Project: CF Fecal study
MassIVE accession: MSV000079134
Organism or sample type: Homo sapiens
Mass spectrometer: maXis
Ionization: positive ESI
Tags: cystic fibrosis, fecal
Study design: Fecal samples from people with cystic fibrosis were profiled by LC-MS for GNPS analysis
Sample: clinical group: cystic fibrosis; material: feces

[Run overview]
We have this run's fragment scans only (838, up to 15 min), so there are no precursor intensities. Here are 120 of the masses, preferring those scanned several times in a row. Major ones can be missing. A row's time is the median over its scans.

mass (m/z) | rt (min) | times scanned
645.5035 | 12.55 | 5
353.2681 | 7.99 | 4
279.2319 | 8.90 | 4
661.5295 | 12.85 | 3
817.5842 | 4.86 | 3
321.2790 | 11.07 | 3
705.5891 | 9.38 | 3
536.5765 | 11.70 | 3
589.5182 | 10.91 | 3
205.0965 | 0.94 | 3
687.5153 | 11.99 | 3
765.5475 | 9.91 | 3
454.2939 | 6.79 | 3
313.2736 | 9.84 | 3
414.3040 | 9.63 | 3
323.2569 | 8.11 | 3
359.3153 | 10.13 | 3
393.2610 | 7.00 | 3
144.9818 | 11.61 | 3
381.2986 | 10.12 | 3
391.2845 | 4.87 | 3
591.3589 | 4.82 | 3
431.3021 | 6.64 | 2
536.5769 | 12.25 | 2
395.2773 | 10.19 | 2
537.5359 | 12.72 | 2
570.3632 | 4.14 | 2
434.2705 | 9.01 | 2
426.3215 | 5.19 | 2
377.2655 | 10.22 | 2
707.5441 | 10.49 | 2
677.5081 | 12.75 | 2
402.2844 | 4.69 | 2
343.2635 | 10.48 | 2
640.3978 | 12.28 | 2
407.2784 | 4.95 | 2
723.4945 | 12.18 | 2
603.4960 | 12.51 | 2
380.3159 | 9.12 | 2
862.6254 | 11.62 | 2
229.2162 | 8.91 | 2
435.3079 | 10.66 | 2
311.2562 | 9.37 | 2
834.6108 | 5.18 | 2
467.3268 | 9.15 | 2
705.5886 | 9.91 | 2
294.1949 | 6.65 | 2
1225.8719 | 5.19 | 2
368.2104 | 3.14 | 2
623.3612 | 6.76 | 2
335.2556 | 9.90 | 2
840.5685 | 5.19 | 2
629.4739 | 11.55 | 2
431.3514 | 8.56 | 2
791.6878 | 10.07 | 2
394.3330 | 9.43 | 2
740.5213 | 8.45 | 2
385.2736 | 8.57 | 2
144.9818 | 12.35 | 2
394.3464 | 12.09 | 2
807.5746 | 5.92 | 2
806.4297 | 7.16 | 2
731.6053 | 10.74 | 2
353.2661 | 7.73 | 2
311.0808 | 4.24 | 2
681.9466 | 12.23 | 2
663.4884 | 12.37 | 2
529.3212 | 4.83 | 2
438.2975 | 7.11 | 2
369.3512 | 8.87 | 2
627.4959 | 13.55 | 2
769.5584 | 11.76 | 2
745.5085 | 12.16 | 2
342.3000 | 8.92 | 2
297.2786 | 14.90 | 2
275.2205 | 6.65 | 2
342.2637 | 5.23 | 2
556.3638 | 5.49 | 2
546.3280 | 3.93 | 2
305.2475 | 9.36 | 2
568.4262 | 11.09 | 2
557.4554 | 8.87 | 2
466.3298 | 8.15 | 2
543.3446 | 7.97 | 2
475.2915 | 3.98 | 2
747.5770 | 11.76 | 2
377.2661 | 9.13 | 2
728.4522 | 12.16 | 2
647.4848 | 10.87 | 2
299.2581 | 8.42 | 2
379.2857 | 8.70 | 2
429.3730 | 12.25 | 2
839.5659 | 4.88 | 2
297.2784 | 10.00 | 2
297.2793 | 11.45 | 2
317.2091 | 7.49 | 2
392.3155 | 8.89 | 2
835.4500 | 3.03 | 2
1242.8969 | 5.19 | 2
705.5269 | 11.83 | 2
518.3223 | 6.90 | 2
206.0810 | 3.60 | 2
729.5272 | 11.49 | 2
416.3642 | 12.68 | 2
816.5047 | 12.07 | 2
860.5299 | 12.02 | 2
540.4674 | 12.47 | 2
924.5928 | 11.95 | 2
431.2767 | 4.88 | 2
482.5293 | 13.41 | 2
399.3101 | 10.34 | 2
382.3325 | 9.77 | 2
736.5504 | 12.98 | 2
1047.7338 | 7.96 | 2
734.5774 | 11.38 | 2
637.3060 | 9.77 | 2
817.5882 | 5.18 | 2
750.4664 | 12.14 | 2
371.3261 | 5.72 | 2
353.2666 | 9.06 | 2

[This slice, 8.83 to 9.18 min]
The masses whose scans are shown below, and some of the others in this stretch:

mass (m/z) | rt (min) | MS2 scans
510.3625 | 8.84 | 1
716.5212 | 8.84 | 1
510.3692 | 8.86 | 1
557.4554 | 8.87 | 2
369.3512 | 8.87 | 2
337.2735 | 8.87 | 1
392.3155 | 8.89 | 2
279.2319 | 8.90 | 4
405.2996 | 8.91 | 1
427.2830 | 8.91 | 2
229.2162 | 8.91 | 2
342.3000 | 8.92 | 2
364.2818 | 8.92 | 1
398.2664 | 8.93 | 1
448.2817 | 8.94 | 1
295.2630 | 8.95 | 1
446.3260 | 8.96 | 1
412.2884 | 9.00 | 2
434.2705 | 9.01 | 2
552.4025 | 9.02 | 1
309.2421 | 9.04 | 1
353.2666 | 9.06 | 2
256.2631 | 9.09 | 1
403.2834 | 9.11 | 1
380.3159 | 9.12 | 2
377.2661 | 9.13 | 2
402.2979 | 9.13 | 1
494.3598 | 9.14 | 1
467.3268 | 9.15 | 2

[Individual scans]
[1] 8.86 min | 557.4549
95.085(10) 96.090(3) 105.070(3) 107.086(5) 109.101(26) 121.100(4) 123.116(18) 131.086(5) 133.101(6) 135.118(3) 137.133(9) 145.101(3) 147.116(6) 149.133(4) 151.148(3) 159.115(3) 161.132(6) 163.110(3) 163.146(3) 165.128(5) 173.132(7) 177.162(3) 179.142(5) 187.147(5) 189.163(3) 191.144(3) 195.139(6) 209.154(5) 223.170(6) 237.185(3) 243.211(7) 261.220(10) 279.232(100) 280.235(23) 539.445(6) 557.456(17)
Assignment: Ion formula C36H61O4+; adduct and structure open.

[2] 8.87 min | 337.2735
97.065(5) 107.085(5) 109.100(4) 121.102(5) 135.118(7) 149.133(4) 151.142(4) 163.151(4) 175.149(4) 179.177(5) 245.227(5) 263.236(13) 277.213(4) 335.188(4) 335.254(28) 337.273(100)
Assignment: Ion formula C21H37O3+; adduct and structure open. This scan alone may not settle the call.

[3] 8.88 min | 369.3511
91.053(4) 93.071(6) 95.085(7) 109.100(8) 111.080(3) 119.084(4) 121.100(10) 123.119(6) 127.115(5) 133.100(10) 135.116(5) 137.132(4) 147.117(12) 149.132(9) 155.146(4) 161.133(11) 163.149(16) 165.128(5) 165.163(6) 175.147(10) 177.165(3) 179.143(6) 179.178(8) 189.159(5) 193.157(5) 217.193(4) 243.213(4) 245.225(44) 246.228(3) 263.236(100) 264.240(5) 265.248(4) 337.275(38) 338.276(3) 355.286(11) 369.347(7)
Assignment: Low-mass fragments fit 161.133 C12H17+, 149.132 C11H17+, 147.117 C11H15+, 133.100 C10H13+, 109.100 C8H13+. Formula: undetermined. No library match.

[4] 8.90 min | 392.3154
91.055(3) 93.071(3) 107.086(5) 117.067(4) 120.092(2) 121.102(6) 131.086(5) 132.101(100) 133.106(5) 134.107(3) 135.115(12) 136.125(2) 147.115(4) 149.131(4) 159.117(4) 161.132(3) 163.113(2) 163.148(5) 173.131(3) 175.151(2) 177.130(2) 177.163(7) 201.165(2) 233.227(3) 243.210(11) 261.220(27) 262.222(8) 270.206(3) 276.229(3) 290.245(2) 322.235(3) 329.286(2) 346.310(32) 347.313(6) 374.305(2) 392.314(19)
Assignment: Losses from the precursor: CH2O2 to 346.310. C24H42NO3+; most likely C24H41NO3 as [M+H]+. No structure assigned. Class: Carboxylic acids and derivatives.

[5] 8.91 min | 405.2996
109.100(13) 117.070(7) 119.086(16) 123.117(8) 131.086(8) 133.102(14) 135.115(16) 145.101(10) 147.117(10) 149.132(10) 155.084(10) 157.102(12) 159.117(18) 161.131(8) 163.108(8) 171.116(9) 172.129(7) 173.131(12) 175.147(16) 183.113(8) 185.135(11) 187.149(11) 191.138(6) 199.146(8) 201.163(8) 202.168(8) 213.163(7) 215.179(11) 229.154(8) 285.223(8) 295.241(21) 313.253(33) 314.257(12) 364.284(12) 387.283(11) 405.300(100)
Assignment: C25H41O4+; most likely C25H40O4 as [M+H]+. No structure assigned. This scan alone may not settle the call.

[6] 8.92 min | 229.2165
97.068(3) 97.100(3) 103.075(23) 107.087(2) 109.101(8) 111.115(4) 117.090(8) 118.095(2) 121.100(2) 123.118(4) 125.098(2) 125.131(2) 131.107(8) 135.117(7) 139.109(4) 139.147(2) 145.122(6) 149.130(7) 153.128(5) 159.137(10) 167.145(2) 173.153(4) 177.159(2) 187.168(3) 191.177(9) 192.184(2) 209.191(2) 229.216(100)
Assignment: C14H29O2+; most likely C14H28O2 as [M+H]+. No structure assigned.

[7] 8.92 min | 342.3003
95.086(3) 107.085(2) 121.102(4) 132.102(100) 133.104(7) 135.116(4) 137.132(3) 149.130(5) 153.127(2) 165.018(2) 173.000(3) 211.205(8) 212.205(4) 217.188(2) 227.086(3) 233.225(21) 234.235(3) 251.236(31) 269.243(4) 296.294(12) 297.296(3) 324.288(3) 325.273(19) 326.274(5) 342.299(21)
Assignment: C20H40NO3+; most likely C20H39NO3 as [M+H]+. No structure assigned.
Chance of each structure for C20H39NO3 [M+H]+: Leu-C14:0, CCCCCCCCCCCCCC(=O)NC(CC(C)C)C(=O)O, p=0.09; 3-methyl-2-(tetradecanoylamino)pentanoic acid, CCCCCCCCCCCCCC(=O)NC(C(=O)O)C(C)CC, p=0.04; none of these, p=0.87

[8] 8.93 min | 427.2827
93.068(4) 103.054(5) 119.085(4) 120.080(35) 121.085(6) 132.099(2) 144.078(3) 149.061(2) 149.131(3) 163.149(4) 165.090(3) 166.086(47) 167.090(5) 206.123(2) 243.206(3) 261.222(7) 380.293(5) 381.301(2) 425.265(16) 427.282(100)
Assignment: Appears at about the same time as scan 5, and together they fit one molecule, C25H40O4, as [M+H]+ there and [M+Na]+ here. Without that clue: Low-mass fragments fit 120.080 C8H10N+, 119.085 C9H11+, 103.054 C8H7+. Formula: undetermined. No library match.

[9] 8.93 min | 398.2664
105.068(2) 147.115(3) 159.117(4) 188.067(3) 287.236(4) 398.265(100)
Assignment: Ion formula C23H37NNaO3+; adduct and structure open.
Chance of each structure for C23H37NO3 [M+Na]+: COC(=O)CCC12C3C(C(C)C)CCC1(C)C1CCC4(CCCC42)N3C1O, p=0.20; COC(=O)CCC12C3C(C(C)C)CCC1(C)C1CC(O)C4(CCCC42)N3C1, p=0.05; COC(=O)C(C)C1CCC2C3CCC4N(C)C(=O)CCC4(C)C3CCC12C, p=0.04; none of these, p=0.71

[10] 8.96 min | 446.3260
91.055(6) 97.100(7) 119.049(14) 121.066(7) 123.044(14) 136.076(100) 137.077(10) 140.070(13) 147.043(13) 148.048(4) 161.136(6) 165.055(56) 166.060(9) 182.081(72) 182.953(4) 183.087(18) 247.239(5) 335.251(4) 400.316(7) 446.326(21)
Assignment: Ion formula C27H44NO4+; adduct and structure open.

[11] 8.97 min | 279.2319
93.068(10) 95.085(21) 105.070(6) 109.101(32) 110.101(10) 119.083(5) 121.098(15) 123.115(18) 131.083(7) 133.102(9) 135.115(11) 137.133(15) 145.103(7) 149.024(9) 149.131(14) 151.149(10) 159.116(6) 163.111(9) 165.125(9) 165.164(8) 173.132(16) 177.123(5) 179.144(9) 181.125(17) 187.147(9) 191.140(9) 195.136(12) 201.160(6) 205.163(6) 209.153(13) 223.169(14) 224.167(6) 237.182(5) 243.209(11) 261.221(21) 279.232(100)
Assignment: Losses from the precursor: H2O to 261.221, 2 H2O to 243.209, C4H8 to 223.169. Ion formula C18H31O2+; adduct and structure open. This scan alone may not settle the call.

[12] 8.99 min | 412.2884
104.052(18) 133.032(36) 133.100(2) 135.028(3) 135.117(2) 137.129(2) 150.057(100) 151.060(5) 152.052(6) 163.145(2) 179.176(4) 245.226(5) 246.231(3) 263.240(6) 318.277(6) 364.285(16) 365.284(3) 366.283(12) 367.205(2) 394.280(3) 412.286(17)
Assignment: Losses from the precursor: CH2O2 to 366.283, CH4S to 364.285. Tentatively the lipid FA 18:2 amide of methionine (C23H41NO3S, [M+H]+).

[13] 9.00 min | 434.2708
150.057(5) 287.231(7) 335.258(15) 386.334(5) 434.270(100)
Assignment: Elutes with scan 12, and the two masses fit one molecule, C23H41NO3S, as [M+H]+ there and [M+Na]+ here. Tentatively the lipid FA 18:2 amide of methionine (C23H41NO3S, [M+Na]+). This ion alone may not settle the call.

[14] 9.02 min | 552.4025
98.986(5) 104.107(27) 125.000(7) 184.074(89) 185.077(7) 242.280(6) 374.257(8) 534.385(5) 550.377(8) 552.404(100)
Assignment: LPC 20:0, C28H58NO7P, [M+H]+; lysophosphatidylcholine by its class-specific fragments.

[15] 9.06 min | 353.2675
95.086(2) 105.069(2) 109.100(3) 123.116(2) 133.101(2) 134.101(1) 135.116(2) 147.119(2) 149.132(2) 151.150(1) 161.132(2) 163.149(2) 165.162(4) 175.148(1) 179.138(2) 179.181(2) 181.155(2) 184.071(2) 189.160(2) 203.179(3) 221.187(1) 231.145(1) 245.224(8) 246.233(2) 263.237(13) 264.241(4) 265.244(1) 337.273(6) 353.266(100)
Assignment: Ion formula probably C19H38NaO4+. This ion alone may not settle the call.

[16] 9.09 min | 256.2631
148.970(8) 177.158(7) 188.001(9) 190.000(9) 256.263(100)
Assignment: Ion formula probably C16H34NO+.

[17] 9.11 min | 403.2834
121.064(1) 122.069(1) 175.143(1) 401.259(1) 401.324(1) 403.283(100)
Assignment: Ion formula probably C23H40NaO4+. This ion alone may not settle the call.

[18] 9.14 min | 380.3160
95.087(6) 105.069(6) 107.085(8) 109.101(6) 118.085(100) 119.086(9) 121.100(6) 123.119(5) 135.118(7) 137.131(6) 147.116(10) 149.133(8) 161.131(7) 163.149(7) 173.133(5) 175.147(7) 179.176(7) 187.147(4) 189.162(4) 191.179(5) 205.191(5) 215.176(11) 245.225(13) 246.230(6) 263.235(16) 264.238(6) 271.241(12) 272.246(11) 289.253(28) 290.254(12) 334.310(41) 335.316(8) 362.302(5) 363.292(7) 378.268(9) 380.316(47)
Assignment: Losses from the precursor: CH2O2 to 334.310, C3H9NO2 to 289.253. Probably FA 18:2 amide of norvaline, C23H41NO3, as [M+H]+.

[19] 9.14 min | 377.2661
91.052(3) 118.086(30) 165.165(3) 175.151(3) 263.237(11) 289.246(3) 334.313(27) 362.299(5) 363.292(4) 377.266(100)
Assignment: Ion formula probably C21H38NaO4+. This scan alone may not settle the call.

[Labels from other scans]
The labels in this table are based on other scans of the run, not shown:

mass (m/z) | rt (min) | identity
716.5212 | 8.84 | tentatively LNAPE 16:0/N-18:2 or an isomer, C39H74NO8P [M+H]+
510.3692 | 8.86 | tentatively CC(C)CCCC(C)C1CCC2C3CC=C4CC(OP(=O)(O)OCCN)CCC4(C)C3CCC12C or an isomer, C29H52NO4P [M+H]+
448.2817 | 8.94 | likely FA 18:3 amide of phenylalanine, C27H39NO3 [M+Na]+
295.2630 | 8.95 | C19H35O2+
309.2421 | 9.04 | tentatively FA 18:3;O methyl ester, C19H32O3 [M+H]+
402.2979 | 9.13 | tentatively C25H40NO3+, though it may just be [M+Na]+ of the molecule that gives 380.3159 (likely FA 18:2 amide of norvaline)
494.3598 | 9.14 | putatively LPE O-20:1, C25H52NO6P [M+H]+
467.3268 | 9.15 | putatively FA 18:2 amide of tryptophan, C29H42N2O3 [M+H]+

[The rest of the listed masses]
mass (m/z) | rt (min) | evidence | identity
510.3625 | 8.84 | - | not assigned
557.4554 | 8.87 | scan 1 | C36H61O4+
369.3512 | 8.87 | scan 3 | not assigned
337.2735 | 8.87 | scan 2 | probably C21H37O3+
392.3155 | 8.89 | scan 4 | probably C24H41NO3 [M+H]+
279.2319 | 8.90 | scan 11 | probably C18H31O2+
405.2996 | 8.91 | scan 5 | probably C25H40O4 [M+H]+
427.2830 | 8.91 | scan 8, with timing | probably [M+Na]+ of the molecule that gives 405.2996 (C25H40O4)
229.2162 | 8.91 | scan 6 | probably C14H28O2 [M+H]+
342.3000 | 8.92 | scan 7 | probably C20H39NO3 [M+H]+
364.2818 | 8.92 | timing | probably [M+Na]+ of the molecule that gives 342.3000 (C20H39NO3)
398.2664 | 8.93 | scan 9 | C23H37NNaO3+
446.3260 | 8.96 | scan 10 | C27H44NO4+
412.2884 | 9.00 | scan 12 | tentatively FA 18:2 amide of methionine, C23H41NO3S [M+H]+
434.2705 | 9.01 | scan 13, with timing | probably [M+Na]+ of the molecule that gives 412.2884 (tentatively FA 18:2 amide of methionine)
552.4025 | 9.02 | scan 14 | LPC 20:0, C28H58NO7P [M+H]+
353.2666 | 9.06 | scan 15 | tentatively C19H38NaO4+
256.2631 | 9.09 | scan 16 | tentatively C16H34NO+
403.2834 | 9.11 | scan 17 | tentatively C23H40NaO4+
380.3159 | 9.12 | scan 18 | likely FA 18:2 amide of norvaline, C23H41NO3 [M+H]+
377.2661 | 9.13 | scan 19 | tentatively C21H38NaO4+

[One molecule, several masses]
- At 8.91 min, 2 masses probably come from one molecule, C25H40O4: 405.2996 [M+H]+ and 427.2830 [M+Na]+.
- At 8.92 min, 2 masses probably come from one molecule, C20H39NO3: 342.3000 [M+H]+ and 364.2818 [M+Na]+.
- At 9.00 min, 2 masses probably come from one molecule, tentatively FA 18:2 amide of methionine (C23H41NO3S): 412.2884 [M+H]+ and 434.2705 [M+Na]+.